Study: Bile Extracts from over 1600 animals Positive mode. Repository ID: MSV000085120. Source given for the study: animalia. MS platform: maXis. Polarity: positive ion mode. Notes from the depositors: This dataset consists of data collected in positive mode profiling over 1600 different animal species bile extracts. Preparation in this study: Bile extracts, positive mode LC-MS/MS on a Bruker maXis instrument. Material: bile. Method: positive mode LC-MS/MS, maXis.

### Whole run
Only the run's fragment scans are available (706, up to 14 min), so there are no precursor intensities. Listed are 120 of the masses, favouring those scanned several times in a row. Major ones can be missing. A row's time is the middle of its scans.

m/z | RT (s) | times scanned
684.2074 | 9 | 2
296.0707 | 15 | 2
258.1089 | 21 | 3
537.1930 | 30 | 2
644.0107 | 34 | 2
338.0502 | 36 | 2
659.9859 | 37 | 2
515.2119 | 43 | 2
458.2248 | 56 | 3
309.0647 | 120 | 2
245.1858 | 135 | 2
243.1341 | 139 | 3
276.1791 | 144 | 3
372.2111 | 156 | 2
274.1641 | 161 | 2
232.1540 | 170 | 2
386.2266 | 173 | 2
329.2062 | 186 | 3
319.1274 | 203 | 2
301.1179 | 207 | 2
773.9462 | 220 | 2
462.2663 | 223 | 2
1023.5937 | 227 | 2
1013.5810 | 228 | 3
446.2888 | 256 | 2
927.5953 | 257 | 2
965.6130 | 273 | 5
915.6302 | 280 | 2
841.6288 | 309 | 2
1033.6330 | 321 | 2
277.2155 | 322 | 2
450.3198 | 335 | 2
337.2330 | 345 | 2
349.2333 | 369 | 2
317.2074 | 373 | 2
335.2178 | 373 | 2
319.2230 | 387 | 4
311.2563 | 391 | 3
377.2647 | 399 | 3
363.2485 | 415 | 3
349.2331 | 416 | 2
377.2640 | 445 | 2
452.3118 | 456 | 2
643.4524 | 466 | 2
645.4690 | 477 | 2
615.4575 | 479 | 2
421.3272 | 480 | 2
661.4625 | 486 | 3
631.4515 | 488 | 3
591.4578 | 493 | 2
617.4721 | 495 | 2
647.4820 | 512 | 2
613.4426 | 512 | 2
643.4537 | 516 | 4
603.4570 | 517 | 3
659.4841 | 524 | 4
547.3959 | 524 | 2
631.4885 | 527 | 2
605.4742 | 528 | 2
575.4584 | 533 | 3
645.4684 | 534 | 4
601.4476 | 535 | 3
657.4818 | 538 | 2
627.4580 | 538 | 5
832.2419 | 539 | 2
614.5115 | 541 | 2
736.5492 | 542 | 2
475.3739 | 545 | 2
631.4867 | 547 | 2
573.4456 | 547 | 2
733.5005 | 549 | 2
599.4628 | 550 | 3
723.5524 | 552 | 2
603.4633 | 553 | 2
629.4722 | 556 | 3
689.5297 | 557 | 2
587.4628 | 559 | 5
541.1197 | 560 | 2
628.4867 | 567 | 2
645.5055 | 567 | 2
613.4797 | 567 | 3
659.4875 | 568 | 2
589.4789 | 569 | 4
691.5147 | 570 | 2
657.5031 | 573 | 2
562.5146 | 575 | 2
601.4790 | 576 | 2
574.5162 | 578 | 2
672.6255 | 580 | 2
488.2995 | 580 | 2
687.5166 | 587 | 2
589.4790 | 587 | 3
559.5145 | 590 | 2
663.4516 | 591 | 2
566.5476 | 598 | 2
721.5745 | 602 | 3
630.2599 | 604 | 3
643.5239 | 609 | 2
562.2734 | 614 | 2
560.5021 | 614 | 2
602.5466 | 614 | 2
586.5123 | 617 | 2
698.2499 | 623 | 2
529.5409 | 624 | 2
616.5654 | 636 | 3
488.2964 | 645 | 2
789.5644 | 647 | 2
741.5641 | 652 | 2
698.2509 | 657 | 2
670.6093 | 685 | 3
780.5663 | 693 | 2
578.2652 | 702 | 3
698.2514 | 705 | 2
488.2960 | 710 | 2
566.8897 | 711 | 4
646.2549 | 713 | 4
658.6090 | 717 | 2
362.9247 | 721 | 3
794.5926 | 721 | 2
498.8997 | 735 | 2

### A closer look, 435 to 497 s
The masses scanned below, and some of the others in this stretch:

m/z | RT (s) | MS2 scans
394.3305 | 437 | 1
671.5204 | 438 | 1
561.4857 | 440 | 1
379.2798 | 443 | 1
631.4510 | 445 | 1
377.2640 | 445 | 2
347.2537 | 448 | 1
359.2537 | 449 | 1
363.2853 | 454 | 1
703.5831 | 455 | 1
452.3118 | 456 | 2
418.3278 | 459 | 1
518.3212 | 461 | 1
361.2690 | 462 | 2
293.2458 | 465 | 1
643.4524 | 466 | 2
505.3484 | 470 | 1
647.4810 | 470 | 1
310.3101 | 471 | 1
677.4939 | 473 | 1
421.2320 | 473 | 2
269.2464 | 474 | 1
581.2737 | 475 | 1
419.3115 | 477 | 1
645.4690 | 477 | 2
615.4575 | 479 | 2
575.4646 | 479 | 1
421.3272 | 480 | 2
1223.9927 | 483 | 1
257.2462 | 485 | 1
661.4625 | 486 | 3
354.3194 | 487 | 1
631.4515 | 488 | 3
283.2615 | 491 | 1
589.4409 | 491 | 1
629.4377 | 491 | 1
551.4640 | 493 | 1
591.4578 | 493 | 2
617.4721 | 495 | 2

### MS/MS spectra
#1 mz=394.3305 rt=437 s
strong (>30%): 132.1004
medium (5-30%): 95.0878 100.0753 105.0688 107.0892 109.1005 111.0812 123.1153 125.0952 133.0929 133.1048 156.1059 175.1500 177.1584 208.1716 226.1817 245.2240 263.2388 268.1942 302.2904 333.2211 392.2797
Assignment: Best ion formula, uncertain: C24H44NO3+. Another ion of the same compound would help confirm this. Some main peaks are unassigned, so the spectrum may be mixed.

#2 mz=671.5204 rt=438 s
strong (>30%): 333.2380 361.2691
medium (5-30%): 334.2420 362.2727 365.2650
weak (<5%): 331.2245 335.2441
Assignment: Likely formula C40H72O6 ([M+Na]+, ion C40H72NaO6+).
Annotated peaks: 333.2380: C19H34NaO3+ | 361.2691: C21H38NaO3+ | 365.2650: C20H38NaO4+

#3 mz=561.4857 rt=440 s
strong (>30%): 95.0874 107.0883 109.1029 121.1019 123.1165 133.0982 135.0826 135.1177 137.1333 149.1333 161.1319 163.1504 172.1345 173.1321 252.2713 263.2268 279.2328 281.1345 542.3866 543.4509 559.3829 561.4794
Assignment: Small ions: 172.1345 C9H18NO2+, 149.1333 C11H17+, 137.1333 C10H17+, 135.1177 C10H15+, 121.1019 C9H13+. Formula: undetermined. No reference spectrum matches.

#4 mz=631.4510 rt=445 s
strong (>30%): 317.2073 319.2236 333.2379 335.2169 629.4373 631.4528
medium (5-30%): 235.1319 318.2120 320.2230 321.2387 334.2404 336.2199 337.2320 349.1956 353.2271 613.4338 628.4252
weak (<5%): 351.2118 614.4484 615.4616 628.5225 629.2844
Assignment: Likely formula C36H64O7 ([M+Na]+, ion C36H64NaO7+). Likely class: Fatty Acyls. This scan alone may not settle the call.
Annotated peaks: 317.2073: C18H30NaO3+ | 319.2236: C18H32NaO3+ | 321.2387: C18H34NaO3+ | 333.2379: C19H34NaO3+ | 335.2169: C18H32NaO4+ | 337.2320: C18H34NaO4+ | 349.1956: C18H30NaO5+ | 351.2118: C18H32NaO5+ | 353.2271: C18H34NaO5+ | 631.4528: C36H64NaO7+ precursor

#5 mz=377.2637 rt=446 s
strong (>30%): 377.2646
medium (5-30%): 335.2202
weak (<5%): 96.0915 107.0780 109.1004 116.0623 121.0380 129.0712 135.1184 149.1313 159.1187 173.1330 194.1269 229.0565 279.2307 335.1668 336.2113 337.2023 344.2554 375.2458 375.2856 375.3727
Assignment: Mass differences fit C3H6 to 335.2202. Small ions: 173.1330 C13H17+. Candidate ion formulas, none certain: C18H37N2O6+, score 0.09. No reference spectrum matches.

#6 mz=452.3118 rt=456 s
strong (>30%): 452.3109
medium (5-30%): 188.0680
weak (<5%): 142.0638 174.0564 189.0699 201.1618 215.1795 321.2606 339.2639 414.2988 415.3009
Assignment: Likely formula C27H43NO3 ([M+Na]+, ion C27H43NNaO3+). Another ion of the same compound would help confirm this.
Annotated peaks: 188.0680: C9H11NNaO2+ | 339.2639: C22H36NaO+ (C5H7NO2 lost) | 452.3109: C27H43NNaO3+ precursor

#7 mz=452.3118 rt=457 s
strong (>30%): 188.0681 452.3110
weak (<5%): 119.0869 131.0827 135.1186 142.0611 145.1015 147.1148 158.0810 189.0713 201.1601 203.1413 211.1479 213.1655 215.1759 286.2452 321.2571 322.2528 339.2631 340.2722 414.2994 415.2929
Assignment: Best ion formula, uncertain: C27H43NNaO3+. This scan alone may not settle the call.
Annotated peaks: 158.0810: C7H12NO3+ | 188.0681: C9H11NNaO2+ | 211.1479: C16H19+ | 339.2631: C22H36NaO+ (C5H7NO2 lost) | 452.3110: C27H43NNaO3+ precursor

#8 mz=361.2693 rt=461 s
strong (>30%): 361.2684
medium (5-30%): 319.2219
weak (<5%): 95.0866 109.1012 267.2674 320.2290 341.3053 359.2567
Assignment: Mass differences fit C3H6 to 319.2219. Small ions: 109.1012 C8H13+, 95.0866 C7H11+. Candidate ion formulas, none certain: C18H37N2O5+, score 0.09. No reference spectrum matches.

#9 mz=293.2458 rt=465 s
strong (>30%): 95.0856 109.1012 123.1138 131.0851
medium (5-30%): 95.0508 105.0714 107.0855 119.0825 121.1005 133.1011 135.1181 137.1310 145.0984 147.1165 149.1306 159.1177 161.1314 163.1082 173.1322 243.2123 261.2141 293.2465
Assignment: A weak lead: FA 18:3 methyl ester, C19H32O2, [M+H]+.
Annotated peaks: 95.0856: C7H11+ (C12H22O2 lost) | 107.0855: C8H11+ (C11H22O2 lost) | 109.1012: C8H13+ (C11H20O2 lost) | 121.1005: C9H13+ (C10H20O2 lost) | 131.0851: C10H11+ | 133.1011: C10H13+ (C9H20O2 lost) | 135.1181: C10H15+ (C9H18O2 lost) | 147.1165: C11H15+ (C8H18O2 lost) | 159.1177: C12H15+ | 161.1314: C12H17+ (C7H16O2 lost) | 243.2123: C18H27+ | 293.2465: C19H33O2+ precursor

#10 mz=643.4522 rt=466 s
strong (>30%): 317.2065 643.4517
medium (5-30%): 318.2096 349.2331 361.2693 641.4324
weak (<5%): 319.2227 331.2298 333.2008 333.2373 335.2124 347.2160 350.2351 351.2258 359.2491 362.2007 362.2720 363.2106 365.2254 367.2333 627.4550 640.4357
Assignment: Candidate ion formulas, none certain: C34H63N2O9+, score 0.19. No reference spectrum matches.

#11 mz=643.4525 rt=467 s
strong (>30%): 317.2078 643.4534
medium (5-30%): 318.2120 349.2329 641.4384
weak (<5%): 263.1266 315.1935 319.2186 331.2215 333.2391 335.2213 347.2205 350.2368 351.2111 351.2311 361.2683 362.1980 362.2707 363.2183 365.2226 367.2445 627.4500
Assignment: Formula: undetermined. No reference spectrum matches.

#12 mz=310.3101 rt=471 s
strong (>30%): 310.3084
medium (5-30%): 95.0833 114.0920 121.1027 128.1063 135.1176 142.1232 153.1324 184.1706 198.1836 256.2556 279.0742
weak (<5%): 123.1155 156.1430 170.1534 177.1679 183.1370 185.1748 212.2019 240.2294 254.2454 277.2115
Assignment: Likely formula C20H39NO ([M+H]+, ion C20H40NO+).

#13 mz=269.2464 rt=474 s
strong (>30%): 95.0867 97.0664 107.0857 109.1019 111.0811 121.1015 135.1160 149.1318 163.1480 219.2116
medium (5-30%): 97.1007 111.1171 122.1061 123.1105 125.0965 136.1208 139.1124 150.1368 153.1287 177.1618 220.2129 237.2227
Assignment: Probably FA 16:1 methyl ester, C17H32O2, as [M+H]+.
Annotated peaks: 95.0867: C7H11+ (C10H22O2 lost) | 97.1007: C7H13+ (C10H20O2 lost) | 107.0857: C8H11+ | 109.1019: C8H13+ (C9H20O2 lost) | 111.0811: C7H11O+ (C10H22O lost) | 111.1171: C8H15+ (C9H18O2 lost) | 121.1015: C9H13+ | 125.0965: C8H13O+ (C9H20O lost) | 135.1160: C10H15+ | 139.1124: C9H15O+ (C8H18O lost) | 153.1287: C10H17O+ (C7H16O lost) | 219.2116: C16H27+ | 237.2227: C16H29O+ (CH4O lost)

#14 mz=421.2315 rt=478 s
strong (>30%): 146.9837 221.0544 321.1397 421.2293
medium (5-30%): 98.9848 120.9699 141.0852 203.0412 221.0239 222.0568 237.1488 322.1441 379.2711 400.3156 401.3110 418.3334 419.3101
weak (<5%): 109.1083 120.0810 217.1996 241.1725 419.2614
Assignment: [M+Na]+ of C18H39O7P; best candidate, uncertain: Tri(butoxyethyl)phosphate, CCCCOCCOP(=O)(OCCOCCCC)OCCOCCCC.

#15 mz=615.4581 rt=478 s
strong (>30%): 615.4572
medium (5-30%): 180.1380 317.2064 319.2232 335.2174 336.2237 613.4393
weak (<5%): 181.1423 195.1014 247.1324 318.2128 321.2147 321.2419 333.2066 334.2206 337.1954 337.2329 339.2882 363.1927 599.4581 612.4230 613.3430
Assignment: Best ion formula, uncertain: C36H64NaO6+.
Annotated peaks: 195.1014: C11H15O3+ | 317.2064: C18H30NaO3+ | 319.2232: C18H32NaO3+ | 333.2066: C20H29O4+ | 335.2174: C18H32NaO4+ | 337.2329: C18H34NaO4+ | 615.4572: C36H64NaO6+ precursor

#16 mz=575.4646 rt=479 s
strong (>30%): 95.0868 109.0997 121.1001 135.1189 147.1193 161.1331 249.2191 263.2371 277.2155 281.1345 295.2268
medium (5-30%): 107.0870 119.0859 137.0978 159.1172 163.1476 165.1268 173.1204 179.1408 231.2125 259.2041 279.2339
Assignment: Best ion formula, uncertain: C36H63O5+.
Annotated peaks: 95.0868: C7H11+ | 119.0859: C9H11+ | 121.1001: C9H13+ | 159.1172: C12H15+ | 161.1331: C12H17+ | 163.1476: C12H19+ | 165.1268: C11H17O+ | 231.2125: C17H27+ | 249.2191: C17H29O+ | 259.2041: C18H27O+ | 263.2371: C18H31O+ | 277.2155: C18H29O2+ | 279.2339: C18H31O2+ | 295.2268: C18H31O3+

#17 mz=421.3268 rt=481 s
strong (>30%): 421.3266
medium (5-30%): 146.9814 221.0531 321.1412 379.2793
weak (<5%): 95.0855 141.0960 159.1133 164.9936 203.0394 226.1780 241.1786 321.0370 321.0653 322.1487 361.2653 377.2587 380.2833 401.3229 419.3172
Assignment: Mass differences fit C3H6 to 379.2793. Small ions: 95.0855 C7H11+. Formula: undetermined. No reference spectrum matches.

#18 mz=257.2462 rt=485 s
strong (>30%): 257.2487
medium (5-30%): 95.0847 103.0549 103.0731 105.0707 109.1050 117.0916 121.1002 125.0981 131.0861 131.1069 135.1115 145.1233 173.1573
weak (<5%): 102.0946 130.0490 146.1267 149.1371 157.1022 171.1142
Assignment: Likely formula C16H32O2 ([M+H]+, ion C16H33O2+).

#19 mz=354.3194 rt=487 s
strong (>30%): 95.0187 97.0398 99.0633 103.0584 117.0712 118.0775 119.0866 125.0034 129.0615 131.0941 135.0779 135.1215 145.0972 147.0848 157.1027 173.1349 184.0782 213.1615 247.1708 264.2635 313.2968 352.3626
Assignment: Small ions: 119.0866 C9H11+, 97.0398 C4H5N2O+. Formula: undetermined. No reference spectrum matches.

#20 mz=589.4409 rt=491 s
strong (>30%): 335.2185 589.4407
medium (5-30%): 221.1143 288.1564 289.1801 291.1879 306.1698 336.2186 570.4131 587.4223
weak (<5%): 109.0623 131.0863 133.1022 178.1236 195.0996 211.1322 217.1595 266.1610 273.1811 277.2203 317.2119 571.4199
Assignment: Small ions: 133.1022 C10H13+, 131.0863 C10H11+. Formula: undetermined. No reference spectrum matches.

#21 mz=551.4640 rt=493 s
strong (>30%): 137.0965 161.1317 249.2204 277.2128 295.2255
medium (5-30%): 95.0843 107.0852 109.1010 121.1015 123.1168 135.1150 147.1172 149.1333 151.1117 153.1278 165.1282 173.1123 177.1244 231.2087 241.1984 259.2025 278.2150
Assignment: Best ion formula, uncertain: C34H63O5+. This scan alone may not settle the call.
Annotated peaks: 95.0843: C7H11+ | 107.0852: C8H11+ | 109.1010: C8H13+ | 121.1015: C9H13+ | 123.1168: C9H15+ | 137.0965: C9H13O+ | 147.1172: C11H15+ | 149.1333: C11H17+ | 151.1117: C10H15O+ | 153.1278: C10H17O+ | 161.1317: C12H17+ | 165.1282: C11H17O+ | 231.2087: C17H27+ | 249.2204: C17H29O+ | 295.2255: C18H31O3+

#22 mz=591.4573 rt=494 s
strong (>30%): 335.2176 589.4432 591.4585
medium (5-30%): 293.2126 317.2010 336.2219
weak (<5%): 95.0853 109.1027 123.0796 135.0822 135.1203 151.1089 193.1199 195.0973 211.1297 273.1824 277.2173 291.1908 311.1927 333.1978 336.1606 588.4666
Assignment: Best ion formula, uncertain: C34H64NaO6+.

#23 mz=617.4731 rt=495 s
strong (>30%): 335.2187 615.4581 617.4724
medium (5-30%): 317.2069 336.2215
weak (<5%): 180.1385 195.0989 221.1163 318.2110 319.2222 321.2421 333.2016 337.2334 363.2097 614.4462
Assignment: Likely formula C36H66O6 ([M+Na]+, ion C36H66NaO6+).

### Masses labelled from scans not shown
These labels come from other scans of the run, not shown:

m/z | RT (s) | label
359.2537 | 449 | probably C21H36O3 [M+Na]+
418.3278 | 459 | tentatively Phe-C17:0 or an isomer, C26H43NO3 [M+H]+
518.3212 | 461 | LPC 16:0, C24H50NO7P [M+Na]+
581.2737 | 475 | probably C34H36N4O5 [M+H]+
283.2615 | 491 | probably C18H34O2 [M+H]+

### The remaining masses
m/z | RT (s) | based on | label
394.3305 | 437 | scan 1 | tentatively C24H44NO3+ (the spectrum may be mixed)
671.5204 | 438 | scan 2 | probably C40H72O6 [M+Na]+
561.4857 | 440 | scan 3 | unlabelled
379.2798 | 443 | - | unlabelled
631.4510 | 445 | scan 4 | probably C36H64O7 [M+Na]+
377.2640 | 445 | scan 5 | unlabelled
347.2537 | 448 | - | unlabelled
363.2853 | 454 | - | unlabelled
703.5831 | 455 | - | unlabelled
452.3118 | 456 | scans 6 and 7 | probably C27H43NO3 [M+Na]+
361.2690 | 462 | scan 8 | unlabelled
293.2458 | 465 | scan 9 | tentatively FA 18:3 methyl ester, C19H32O2 [M+H]+
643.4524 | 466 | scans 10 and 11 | unlabelled
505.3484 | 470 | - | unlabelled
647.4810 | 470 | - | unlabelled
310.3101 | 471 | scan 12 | probably C20H39NO [M+H]+
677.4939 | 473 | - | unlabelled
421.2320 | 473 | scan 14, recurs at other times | tentatively Tri(butoxyethyl)phosphate, C18H39O7P [M+Na]+, usually a lab contaminant (perhaps background, or a peak's tail)
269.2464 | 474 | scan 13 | likely FA 16:1 methyl ester, C17H32O2 [M+H]+
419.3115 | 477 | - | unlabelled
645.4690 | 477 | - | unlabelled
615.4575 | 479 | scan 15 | tentatively C36H64NaO6+
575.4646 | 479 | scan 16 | tentatively C36H63O5+
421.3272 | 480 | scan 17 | unlabelled
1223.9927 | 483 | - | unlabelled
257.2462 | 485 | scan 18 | probably C16H32O2 [M+H]+
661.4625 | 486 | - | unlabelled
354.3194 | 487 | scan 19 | unlabelled
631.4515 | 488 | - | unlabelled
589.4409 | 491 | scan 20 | unlabelled
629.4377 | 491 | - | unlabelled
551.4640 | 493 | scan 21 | tentatively C34H63O5+
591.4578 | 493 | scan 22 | tentatively C34H64NaO6+
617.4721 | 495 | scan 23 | probably C36H66O6 [M+Na]+